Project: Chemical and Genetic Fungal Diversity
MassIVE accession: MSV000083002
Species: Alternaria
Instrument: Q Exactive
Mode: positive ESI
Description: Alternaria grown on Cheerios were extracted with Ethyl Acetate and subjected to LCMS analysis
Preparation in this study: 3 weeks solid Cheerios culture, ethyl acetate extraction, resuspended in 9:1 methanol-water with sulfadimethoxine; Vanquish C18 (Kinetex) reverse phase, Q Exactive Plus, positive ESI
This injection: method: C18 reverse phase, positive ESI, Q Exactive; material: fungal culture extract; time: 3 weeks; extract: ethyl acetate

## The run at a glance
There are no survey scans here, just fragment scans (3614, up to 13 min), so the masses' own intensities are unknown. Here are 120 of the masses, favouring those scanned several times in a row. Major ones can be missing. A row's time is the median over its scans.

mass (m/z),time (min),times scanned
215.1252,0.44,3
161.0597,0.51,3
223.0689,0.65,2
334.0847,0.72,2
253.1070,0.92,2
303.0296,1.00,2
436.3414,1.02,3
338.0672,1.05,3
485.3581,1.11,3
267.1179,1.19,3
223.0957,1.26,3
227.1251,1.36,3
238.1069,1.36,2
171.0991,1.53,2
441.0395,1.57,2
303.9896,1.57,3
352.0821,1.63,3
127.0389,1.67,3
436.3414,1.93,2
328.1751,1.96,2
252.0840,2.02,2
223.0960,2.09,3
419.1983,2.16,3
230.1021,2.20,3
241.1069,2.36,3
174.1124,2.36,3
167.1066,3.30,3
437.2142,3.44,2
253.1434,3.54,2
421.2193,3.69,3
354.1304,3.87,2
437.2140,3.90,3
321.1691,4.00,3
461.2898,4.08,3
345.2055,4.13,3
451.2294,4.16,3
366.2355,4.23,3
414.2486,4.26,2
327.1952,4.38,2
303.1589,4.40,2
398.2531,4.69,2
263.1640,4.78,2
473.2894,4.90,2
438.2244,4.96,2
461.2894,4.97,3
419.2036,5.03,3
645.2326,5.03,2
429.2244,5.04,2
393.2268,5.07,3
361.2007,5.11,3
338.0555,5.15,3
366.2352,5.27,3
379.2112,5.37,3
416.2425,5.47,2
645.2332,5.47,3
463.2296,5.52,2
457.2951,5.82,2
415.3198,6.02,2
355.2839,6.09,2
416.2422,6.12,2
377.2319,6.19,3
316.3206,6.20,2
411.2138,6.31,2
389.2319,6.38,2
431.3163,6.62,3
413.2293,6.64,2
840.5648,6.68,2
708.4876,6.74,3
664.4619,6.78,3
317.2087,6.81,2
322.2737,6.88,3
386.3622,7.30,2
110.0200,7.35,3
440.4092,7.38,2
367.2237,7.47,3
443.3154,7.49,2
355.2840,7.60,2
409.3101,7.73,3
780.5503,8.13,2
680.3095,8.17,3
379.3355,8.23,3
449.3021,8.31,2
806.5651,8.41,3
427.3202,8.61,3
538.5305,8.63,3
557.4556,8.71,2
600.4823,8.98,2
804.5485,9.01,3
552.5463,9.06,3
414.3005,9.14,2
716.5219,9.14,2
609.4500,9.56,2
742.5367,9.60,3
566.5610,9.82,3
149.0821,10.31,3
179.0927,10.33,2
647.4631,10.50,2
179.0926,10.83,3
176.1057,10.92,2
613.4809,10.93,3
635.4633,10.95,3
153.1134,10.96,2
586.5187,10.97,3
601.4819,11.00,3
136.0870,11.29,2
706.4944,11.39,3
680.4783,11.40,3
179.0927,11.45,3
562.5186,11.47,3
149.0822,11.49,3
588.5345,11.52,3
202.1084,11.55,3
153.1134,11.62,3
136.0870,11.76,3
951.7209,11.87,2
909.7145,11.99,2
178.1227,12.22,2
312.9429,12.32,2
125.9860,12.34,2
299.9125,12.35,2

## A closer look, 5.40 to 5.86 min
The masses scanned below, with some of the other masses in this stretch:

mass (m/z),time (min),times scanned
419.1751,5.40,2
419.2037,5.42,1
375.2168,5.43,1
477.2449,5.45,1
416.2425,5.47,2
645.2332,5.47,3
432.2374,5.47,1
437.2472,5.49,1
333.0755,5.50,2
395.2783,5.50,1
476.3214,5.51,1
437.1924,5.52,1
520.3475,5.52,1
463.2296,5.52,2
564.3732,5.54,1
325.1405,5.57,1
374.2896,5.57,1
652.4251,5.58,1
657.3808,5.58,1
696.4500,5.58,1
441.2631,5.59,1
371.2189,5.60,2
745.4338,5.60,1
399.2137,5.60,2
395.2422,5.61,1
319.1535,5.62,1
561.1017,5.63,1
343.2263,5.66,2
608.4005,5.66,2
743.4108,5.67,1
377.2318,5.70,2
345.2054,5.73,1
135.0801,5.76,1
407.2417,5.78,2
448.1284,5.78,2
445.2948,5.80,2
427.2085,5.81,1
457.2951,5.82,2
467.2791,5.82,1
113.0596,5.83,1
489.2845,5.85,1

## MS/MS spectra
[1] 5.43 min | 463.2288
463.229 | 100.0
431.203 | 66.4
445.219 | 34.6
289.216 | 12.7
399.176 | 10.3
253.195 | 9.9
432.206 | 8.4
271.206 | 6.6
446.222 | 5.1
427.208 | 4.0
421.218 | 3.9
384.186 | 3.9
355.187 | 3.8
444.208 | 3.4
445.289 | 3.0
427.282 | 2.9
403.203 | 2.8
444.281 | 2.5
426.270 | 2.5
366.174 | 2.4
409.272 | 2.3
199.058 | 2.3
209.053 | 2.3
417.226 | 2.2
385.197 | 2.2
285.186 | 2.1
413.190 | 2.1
C23H36NaO8+; most likely C23H36O8 as [M+Na]+. No structure assigned. (p = 0.93).
Peak assignments: 463.229 precursor; 445.219 C23H34NaO7+ (loss of H2O); 431.203 C22H32NaO7+ (loss of CH4O); 421.218 C21H34NaO7+ (loss of C2H2O); 355.187 C20H28NaO4+ (loss of C3H8O4); 289.216 C19H29O2+ (loss of C4H7NaO6); 271.206 C19H27O+ (loss of C4H9NaO7); 253.195 C19H25+

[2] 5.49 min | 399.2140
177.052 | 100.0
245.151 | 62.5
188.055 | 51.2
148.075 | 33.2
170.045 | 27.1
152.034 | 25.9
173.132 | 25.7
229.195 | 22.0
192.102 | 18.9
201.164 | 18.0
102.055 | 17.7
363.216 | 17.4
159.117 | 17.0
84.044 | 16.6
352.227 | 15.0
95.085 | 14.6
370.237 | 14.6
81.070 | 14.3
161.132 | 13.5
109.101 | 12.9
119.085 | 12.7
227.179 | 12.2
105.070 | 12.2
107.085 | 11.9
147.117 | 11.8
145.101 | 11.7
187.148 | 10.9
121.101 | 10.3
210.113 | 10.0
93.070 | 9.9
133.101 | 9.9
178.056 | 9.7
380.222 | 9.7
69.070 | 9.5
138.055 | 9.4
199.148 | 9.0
Low-mass fragments fit 173.132 C13H17+, 170.045 C7H8NO4+, 161.132 C12H17+, 159.117 C12H15+, 147.117 C11H15+, 145.101 C11H13+, 138.055 C7H8NO2+, 133.101 C10H13+, 119.085 C9H11+, 109.101 C8H13+, 107.085 C8H11+, 105.070 C8H9+, 102.055 C4H8NO2+, 95.085 C7H11+, 93.070 C7H9+, 84.044 C4H6NO+, 81.070 C6H9+, 69.070 C5H9+.

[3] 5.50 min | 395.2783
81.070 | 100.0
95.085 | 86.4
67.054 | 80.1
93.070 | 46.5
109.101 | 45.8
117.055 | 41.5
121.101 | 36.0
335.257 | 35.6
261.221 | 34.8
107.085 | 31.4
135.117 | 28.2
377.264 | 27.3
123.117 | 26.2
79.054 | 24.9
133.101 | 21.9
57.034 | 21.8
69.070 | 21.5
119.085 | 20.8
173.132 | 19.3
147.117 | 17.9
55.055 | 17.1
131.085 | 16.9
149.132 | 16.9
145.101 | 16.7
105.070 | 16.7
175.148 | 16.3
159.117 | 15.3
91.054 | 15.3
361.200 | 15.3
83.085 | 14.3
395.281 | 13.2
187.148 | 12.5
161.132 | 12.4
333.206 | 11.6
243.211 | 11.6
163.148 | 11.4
Ion formula C23H39O5+; adduct and structure open. (p = 0.98). Likely class: Glycerolipids.
Peak assignments: 395.281 precursor; 335.257 C21H35O3+ (loss of C2H4O2); 333.206 C20H29O4+; 261.221 C18H29O+ (loss of C5H10O4); 243.211 C18H27+ (loss of C5H12O5); 187.148 C14H19+; 175.148 C13H19+; 173.132 C13H17+; 163.148 C12H19+; 161.132 C12H17+; 159.117 C12H15+; 149.132 C11H17+; 147.117 C11H15+; 145.101 C11H13+; 135.117 C10H15+; 133.101 C10H13+; 131.085 C10H11+; 123.117 C9H15+; 119.085 C9H11+; 117.055 C5H9O3+; 109.101 C8H13+; 107.085 C8H11+; 105.070 C8H9+; 95.085 C7H11+; 93.070 C7H9+; 91.054 C7H7+; 83.085 C6H11+; 81.070 C6H9+; 79.054 C6H7+; 69.070 C5H9+; 67.054 C5H7+; 57.034 C3H5O+; 55.055 C4H7+

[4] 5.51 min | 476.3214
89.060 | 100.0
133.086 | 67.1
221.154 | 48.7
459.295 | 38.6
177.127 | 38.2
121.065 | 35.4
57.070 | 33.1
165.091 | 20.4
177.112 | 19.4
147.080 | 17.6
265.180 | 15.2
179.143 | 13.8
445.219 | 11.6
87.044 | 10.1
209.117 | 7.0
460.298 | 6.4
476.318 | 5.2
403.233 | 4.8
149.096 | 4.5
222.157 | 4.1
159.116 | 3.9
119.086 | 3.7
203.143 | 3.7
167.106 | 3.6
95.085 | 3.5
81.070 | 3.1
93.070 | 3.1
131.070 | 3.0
C24H46NO8+; most likely C24H42O8 as [M+NH4]+. No structure assigned. (p = 0.98).
Chance of each structure for C24H42O8 [M+NH4]+: CC(C)(C)c1ccc(OCCOCCOCCOCCOCCOCCOCCO)cc1 (in silico) (0.12); CCC(C)c1ccc(OCCOCCOCCOCCOCCOCCOCCO)cc1 (in silico) (0.03); other (0.85)
Peak assignments: 476.318 precursor; 459.295 C24H43O8+ (loss of NH3); 403.233 C20H35O8+ (loss of C4H11N); 221.154 C14H21O2+; 209.117 C12H17O3+; 179.143 C12H19O+; 177.127 C12H17O+; 177.112 C8H17O4+; 165.091 C10H13O2+; 149.096 C10H13O+; 147.080 C10H11O+; 133.086 C6H13O3+; 121.065 C8H9O+; 89.060 C4H9O2+; 87.044 C4H7O2+; 57.070 C4H9+

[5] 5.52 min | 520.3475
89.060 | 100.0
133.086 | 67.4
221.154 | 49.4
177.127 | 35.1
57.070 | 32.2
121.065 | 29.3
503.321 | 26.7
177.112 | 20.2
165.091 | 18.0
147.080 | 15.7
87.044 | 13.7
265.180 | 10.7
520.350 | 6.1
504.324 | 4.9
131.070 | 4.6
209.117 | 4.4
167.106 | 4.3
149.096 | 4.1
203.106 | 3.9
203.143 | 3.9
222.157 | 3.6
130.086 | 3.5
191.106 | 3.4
C26H50NO9+; most likely C26H46O9 as [M+NH4]+. No structure assigned. (p = 0.99).
Peak assignments: 520.350 precursor; 503.321 C26H47O9+ (loss of NH3); 265.180 C16H25O3+; 221.154 C14H21O2+; 209.117 C12H17O3+; 177.127 C12H17O+; 177.112 C8H17O4+; 167.106 C10H15O2+; 165.091 C10H13O2+; 149.096 C10H13O+; 147.080 C10H11O+; 133.086 C6H13O3+; 131.070 C6H11O3+; 121.065 C8H9O+; 89.060 C4H9O2+; 87.044 C4H7O2+; 57.070 C4H9+

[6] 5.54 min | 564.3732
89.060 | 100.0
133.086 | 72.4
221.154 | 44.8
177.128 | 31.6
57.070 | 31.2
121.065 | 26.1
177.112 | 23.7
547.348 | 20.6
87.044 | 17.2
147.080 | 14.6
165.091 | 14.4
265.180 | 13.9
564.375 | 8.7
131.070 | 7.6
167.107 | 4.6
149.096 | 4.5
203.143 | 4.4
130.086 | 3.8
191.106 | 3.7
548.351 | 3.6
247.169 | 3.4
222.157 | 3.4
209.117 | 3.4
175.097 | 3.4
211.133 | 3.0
C28H54NO10+; most likely C28H50O10 as [M+NH4]+. No structure assigned. (p = 0.98). Likely class: Benzene and substituted derivatives.
Chance of each structure for C28H50O10 [M+NH4]+: CC(C)(C)c1ccc(OCCOCCOCCOCCOCCOCCOCCOCCOCCO)cc1 (in silico) (0.14); other (0.86)
Peak assignments: 564.375 precursor; 547.348 C28H51O10+ (loss of NH3); 265.180 C16H25O3+; 221.154 C14H21O2+; 203.143 C14H19O+; 177.128 C12H17O+; 177.112 C8H17O4+; 167.107 C10H15O2+; 165.091 C10H13O2+; 149.096 C10H13O+; 147.080 C10H11O+; 133.086 C6H13O3+; 131.070 C6H11O3+; 121.065 C8H9O+; 89.060 C4H9O2+; 87.044 C4H7O2+; 57.070 C4H9+

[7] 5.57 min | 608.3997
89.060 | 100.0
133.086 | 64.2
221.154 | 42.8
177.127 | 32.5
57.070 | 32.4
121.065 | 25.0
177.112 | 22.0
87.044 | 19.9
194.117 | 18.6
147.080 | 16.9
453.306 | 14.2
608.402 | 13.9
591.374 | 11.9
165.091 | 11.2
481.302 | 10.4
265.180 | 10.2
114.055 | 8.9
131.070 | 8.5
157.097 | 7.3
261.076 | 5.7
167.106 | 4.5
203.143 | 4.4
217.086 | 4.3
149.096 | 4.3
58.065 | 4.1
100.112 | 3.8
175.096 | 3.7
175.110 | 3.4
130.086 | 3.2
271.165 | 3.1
[M+NH4]+ of C30H54O11; a weak lead is CCCCc1ccc(OCCOCCOCCOCCOCCOCCOCCOCCOCCOCCO)cc1 or something close to it. (p = 0.52). Likely class: Benzene and substituted derivatives.
Chance of each structure for C30H54O11 [M+NH4]+: CCCCc1ccc(OCCOCCOCCOCCOCCOCCOCCOCCOCCOCCO)cc1 (0.24); CC(C)(C)c1ccc(OCCOCCOCCOCCOCCOCCOCCOCCOCCOCCO)cc1 (in silico) (0.09); other (0.67)
Peak assignments: 608.402 precursor; 591.374 C30H55O11+ (loss of NH3); 481.302 C23H45O10+ (loss of C7H13NO); 453.306 C22H45O9+ (loss of C8H13NO2); 265.180 C16H25O3+; 261.076 C14H13O5+; 221.154 C14H21O2+; 217.086 C13H13O3+; 203.143 C14H19O+; 194.117 C11H16NO2+; 177.127 C12H17O+; 177.112 C8H17O4+; 167.106 C10H15O2+; 165.091 C10H13O2+; 149.096 C10H13O+; 147.080 C10H11O+; 133.086 C6H13O3+; 131.070 C6H11O3+; 121.065 C8H9O+; 89.060 C4H9O2+; 87.044 C4H7O2+; 57.070 C4H9+

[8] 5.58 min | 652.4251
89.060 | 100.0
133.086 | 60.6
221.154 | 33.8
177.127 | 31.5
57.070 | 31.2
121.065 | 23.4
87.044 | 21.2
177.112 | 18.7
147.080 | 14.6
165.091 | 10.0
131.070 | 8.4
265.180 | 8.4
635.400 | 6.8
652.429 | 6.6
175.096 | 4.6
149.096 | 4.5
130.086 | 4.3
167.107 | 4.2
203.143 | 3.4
C32H62NO12+; most likely C32H58O12 as [M+NH4]+. No structure assigned. (p = 0.97). Likely class: Benzene and substituted derivatives.
Chance of each structure for C32H58O12 [M+NH4]+: CC(C)(C)c1ccc(OCCOCCOCCOCCOCCOCCOCCOCCOCCOCCOCCO)cc1 (in silico) (0.22); other (0.78)
Peak assignments: 652.429 precursor; 635.400 C32H59O12+ (loss of NH3); 265.180 C16H25O3+; 221.154 C14H21O2+; 177.127 C12H17O+; 177.112 C8H17O4+; 175.096 C8H15O4+; 167.107 C10H15O2+; 165.091 C10H13O2+; 149.096 C10H13O+; 147.080 C10H11O+; 133.086 C6H13O3+; 131.070 C6H11O3+; 121.065 C8H9O+; 89.060 C4H9O2+; 87.044 C4H7O2+; 57.070 C4H9+

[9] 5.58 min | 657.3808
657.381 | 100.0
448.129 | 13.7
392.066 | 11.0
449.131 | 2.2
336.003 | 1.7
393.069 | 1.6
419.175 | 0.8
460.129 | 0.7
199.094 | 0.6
Comes out with scan 8, and the two masses fit one molecule, C32H58O12, as [M+NH4]+ there and [M+Na]+ here. So this ion is probably C32H58NaO12+.

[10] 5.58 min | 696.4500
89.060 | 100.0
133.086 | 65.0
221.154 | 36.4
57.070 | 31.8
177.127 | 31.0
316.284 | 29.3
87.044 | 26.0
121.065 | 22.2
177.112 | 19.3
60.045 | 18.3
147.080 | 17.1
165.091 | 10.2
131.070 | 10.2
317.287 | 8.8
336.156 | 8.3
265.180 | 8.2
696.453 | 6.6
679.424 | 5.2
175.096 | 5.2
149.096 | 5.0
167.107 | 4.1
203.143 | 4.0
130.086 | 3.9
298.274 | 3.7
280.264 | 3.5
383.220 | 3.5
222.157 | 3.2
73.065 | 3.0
Ion formula C34H66NO13+; adduct and structure open. (p = 0.97). Likely class: Benzene and substituted derivatives.
Peak assignments: 696.453 precursor; 679.424 C34H63O13+ (loss of NH3); 316.284 C18H38NO3+; 265.180 C16H25O3+; 221.154 C14H21O2+; 177.127 C12H17O+; 177.112 C8H17O4+; 175.096 C8H15O4+; 167.107 C10H15O2+; 165.091 C10H13O2+; 149.096 C10H13O+; 147.080 C10H11O+; 133.086 C6H13O3+; 131.070 C6H11O3+; 121.065 C8H9O+; 89.060 C4H9O2+; 87.044 C4H7O2+; 57.070 C4H9+

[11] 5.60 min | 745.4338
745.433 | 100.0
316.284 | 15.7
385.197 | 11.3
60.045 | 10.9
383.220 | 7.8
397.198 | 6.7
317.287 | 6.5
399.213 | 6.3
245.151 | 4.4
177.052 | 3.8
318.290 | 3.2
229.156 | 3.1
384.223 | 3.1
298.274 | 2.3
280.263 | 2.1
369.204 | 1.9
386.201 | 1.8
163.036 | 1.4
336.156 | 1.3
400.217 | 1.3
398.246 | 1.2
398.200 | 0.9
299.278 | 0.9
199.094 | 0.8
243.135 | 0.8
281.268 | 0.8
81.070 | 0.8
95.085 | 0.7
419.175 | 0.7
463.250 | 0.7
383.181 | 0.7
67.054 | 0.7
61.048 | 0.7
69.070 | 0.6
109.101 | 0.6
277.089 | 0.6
Tentative composition C36H66NaO14+. This ion alone may not settle the call.

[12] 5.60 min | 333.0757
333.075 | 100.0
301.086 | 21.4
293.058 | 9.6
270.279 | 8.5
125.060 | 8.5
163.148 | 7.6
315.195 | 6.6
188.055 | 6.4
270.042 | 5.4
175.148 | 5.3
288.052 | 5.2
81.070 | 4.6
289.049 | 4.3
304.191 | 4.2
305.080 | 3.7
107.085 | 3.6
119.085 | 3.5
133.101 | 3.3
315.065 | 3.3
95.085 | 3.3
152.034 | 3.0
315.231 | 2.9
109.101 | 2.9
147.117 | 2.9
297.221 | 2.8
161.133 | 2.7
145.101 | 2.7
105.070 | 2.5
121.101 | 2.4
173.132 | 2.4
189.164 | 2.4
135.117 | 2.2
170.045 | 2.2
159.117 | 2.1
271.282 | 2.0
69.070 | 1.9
Ion formula C20H13O5+; adduct and structure open. A better scan would help confirm this.

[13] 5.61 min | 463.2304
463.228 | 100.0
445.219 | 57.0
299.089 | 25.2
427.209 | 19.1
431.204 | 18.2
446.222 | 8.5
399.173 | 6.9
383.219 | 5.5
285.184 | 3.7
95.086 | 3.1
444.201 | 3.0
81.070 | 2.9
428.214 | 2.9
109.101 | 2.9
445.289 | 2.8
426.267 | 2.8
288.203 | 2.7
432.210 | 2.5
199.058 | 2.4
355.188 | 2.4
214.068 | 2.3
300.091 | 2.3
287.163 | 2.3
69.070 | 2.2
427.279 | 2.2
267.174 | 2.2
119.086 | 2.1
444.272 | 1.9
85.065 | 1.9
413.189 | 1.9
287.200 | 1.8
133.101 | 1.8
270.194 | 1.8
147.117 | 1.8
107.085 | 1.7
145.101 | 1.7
Tentative composition C23H36NaO8+. A better scan would help confirm this. (p = 0.73).
Peak assignments: 463.228 precursor; 445.219 C23H34NaO7+ (loss of H2O); 431.204 C22H32NaO7+ (loss of CH4O); 383.219 C22H32NaO4+ (loss of CH4O4); 355.188 C20H28NaO4+ (loss of C3H8O4); 285.184 C19H25O2+; 199.058 C7H12NaO5+; 109.101 C8H13+; 95.086 C7H11+; 81.070 C6H9+

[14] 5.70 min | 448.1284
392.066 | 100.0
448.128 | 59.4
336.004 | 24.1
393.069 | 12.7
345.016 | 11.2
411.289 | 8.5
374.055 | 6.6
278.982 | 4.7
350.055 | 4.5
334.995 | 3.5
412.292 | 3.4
Reads as metal adduct ion. (p = 0.50)

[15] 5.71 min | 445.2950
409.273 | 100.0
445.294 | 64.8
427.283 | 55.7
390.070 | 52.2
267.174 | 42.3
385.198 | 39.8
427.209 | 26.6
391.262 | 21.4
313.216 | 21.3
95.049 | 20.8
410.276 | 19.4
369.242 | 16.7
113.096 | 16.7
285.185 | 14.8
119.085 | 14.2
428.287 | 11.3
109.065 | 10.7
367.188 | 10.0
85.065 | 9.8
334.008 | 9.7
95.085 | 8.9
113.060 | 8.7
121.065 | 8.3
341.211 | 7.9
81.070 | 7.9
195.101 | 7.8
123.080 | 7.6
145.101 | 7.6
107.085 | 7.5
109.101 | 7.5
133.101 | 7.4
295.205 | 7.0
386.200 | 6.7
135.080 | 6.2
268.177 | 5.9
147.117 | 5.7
C27H41O5+; most likely C27H40O5 as [M+H]+. No structure assigned. A better scan would help confirm this. (p = 0.81).
Peak assignments: 445.294 precursor; 427.283 C27H39O4+ (loss of H2O); 409.273 C27H37O3+ (loss of 2 H2O); 391.262 C27H35O2+ (loss of 3 H2O); 369.242 C24H33O3+ (loss of C3H8O2); 341.211 C22H29O3+ (loss of C5H12O2); 313.216 C21H29O2+ (loss of C6H12O3); 295.205 C21H27O+ (loss of C6H14O4); 285.185 C19H25O2+ (loss of C8H16O3); 267.174 C19H23O+ (loss of C8H18O4); 195.101 C11H15O3+; 147.117 C11H15+; 145.101 C11H13+; 135.080 C9H11O+; 133.101 C10H13+; 123.080 C8H11O+; 121.065 C8H9O+; 119.085 C9H11+; 113.096 C7H13O+; 113.060 C6H9O2+; 109.101 C8H13+; 109.065 C7H9O+; 107.085 C8H11+; 95.085 C7H11+; 95.049 C6H7O+; 85.065 C5H9O+; 81.070 C6H9+

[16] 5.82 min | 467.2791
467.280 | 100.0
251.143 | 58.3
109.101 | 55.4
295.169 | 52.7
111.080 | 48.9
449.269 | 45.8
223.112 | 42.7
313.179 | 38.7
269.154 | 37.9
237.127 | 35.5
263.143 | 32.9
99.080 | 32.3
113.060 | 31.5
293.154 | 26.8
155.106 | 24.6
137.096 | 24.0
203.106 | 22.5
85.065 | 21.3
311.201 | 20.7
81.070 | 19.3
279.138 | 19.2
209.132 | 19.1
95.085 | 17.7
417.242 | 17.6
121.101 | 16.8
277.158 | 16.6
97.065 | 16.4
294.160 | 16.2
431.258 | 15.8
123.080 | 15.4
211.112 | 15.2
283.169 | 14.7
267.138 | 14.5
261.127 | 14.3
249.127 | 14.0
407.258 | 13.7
Ion formula C29H39O5+; adduct and structure open. (p = 0.93).
Peak assignments: 467.280 precursor; 449.269 C29H37O4+ (loss of H2O); 431.258 C29H35O3+ (loss of 2 H2O); 417.242 C28H33O3+; 407.258 C27H35O3+ (loss of C2H4O2); 313.179 C20H25O3+ (loss of C9H14O2); 311.201 C21H27O2+ (loss of C8H12O3); 295.169 C20H23O2+ (loss of C9H16O3); 293.154 C20H21O2+ (loss of C9H18O3); 283.169 C19H23O2+ (loss of C10H16O3); 279.138 C19H19O2+ (loss of C10H20O3); 277.158 C20H21O+ (loss of C9H18O4); 269.154 C18H21O2+ (loss of C11H18O3); 267.138 C18H19O2+; 263.143 C19H19O+; 261.127 C19H17O+; 251.143 C18H19O+; 249.127 C18H17O+; 237.127 C17H17O+; 223.112 C16H15O+; 211.112 C15H15O+; 209.132 C16H17+; 203.106 C13H15O2+; 155.106 C9H15O2+; 137.096 C9H13O+; 123.080 C8H11O+; 113.060 C6H9O2+; 111.080 C7H11O+; 109.101 C8H13+; 99.080 C6H11O+; 97.065 C6H9O+; 95.085 C7H11+; 85.065 C5H9O+; 81.070 C6H9+

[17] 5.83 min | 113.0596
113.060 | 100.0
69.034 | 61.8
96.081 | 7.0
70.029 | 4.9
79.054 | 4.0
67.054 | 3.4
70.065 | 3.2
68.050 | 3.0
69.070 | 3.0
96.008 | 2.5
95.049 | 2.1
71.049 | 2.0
[M+H-H2O]+ of C6H10O3; best candidate, uncertain: (Hydroxyethyl)methacrylate, C=C(C)C(=O)OCCO. (p = 0.67).
Chance of each structure for C6H10O3 [M+H-H2O]+: (Hydroxyethyl)methacrylate, C=C(C)C(=O)OCCO (0.67); other (0.33)
Peak assignments: 113.060 precursor; 69.070 C5H9+ (loss of CO2); 69.034 C4H5O+ (loss of C2H4O); 67.054 C5H7+ (loss of CH2O2)

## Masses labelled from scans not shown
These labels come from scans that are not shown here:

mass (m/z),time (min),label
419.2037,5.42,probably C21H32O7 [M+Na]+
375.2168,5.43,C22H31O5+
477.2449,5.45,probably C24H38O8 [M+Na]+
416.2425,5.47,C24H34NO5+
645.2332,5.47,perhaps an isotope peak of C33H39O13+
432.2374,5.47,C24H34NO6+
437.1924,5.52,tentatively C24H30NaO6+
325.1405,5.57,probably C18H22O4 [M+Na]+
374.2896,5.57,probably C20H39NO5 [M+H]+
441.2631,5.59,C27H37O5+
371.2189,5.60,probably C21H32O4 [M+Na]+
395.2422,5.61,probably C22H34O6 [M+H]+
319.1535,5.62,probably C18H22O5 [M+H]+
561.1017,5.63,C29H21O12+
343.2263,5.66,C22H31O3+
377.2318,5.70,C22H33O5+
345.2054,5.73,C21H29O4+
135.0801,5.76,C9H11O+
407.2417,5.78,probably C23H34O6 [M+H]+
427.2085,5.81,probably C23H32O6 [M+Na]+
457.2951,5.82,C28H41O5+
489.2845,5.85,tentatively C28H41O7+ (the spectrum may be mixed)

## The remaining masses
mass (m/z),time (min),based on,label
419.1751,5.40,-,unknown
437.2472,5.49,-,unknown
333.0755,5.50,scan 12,probably C20H13O5+
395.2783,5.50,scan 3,C23H39O5+
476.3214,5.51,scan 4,probably C24H42O8 [M+NH4]+
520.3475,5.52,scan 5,probably C26H46O9 [M+NH4]+
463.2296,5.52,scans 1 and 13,probably C23H36O8 [M+Na]+
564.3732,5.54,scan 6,probably C28H50O10 [M+NH4]+
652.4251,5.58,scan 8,probably C32H58O12 [M+NH4]+
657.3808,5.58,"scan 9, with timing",probably [M+Na]+ of the molecule that gives 652.4251 (C32H58O12)
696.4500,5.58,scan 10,C34H66NO13+
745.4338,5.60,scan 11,tentatively C36H66NaO14+
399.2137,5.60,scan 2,unknown
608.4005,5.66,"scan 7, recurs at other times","tentatively CCCCc1ccc(OCCOCCOCCOCCOCCOCCOCCOCCOCCOCCO)cc1 or an isomer, C30H54O11 [M+NH4]+, usually a lab contaminant (perhaps background, or a peak's tail)"
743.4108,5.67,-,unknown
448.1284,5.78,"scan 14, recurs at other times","probably a metal adduct ion (perhaps background, or a peak's tail)"
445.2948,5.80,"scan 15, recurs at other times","probably C27H40O5 [M+H]+ (perhaps background, or a peak's tail)"
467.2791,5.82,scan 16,C29H39O5+
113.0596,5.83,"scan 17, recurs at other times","tentatively (Hydroxyethyl)methacrylate, C6H10O3 [M+H-H2O]+, usually a lab contaminant (perhaps background, or a peak's tail)"

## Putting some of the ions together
- At 5.58 min, 2 masses probably come from one molecule, C32H58O12: 652.4251 [M+NH4]+ and 657.3808 [M+Na]+.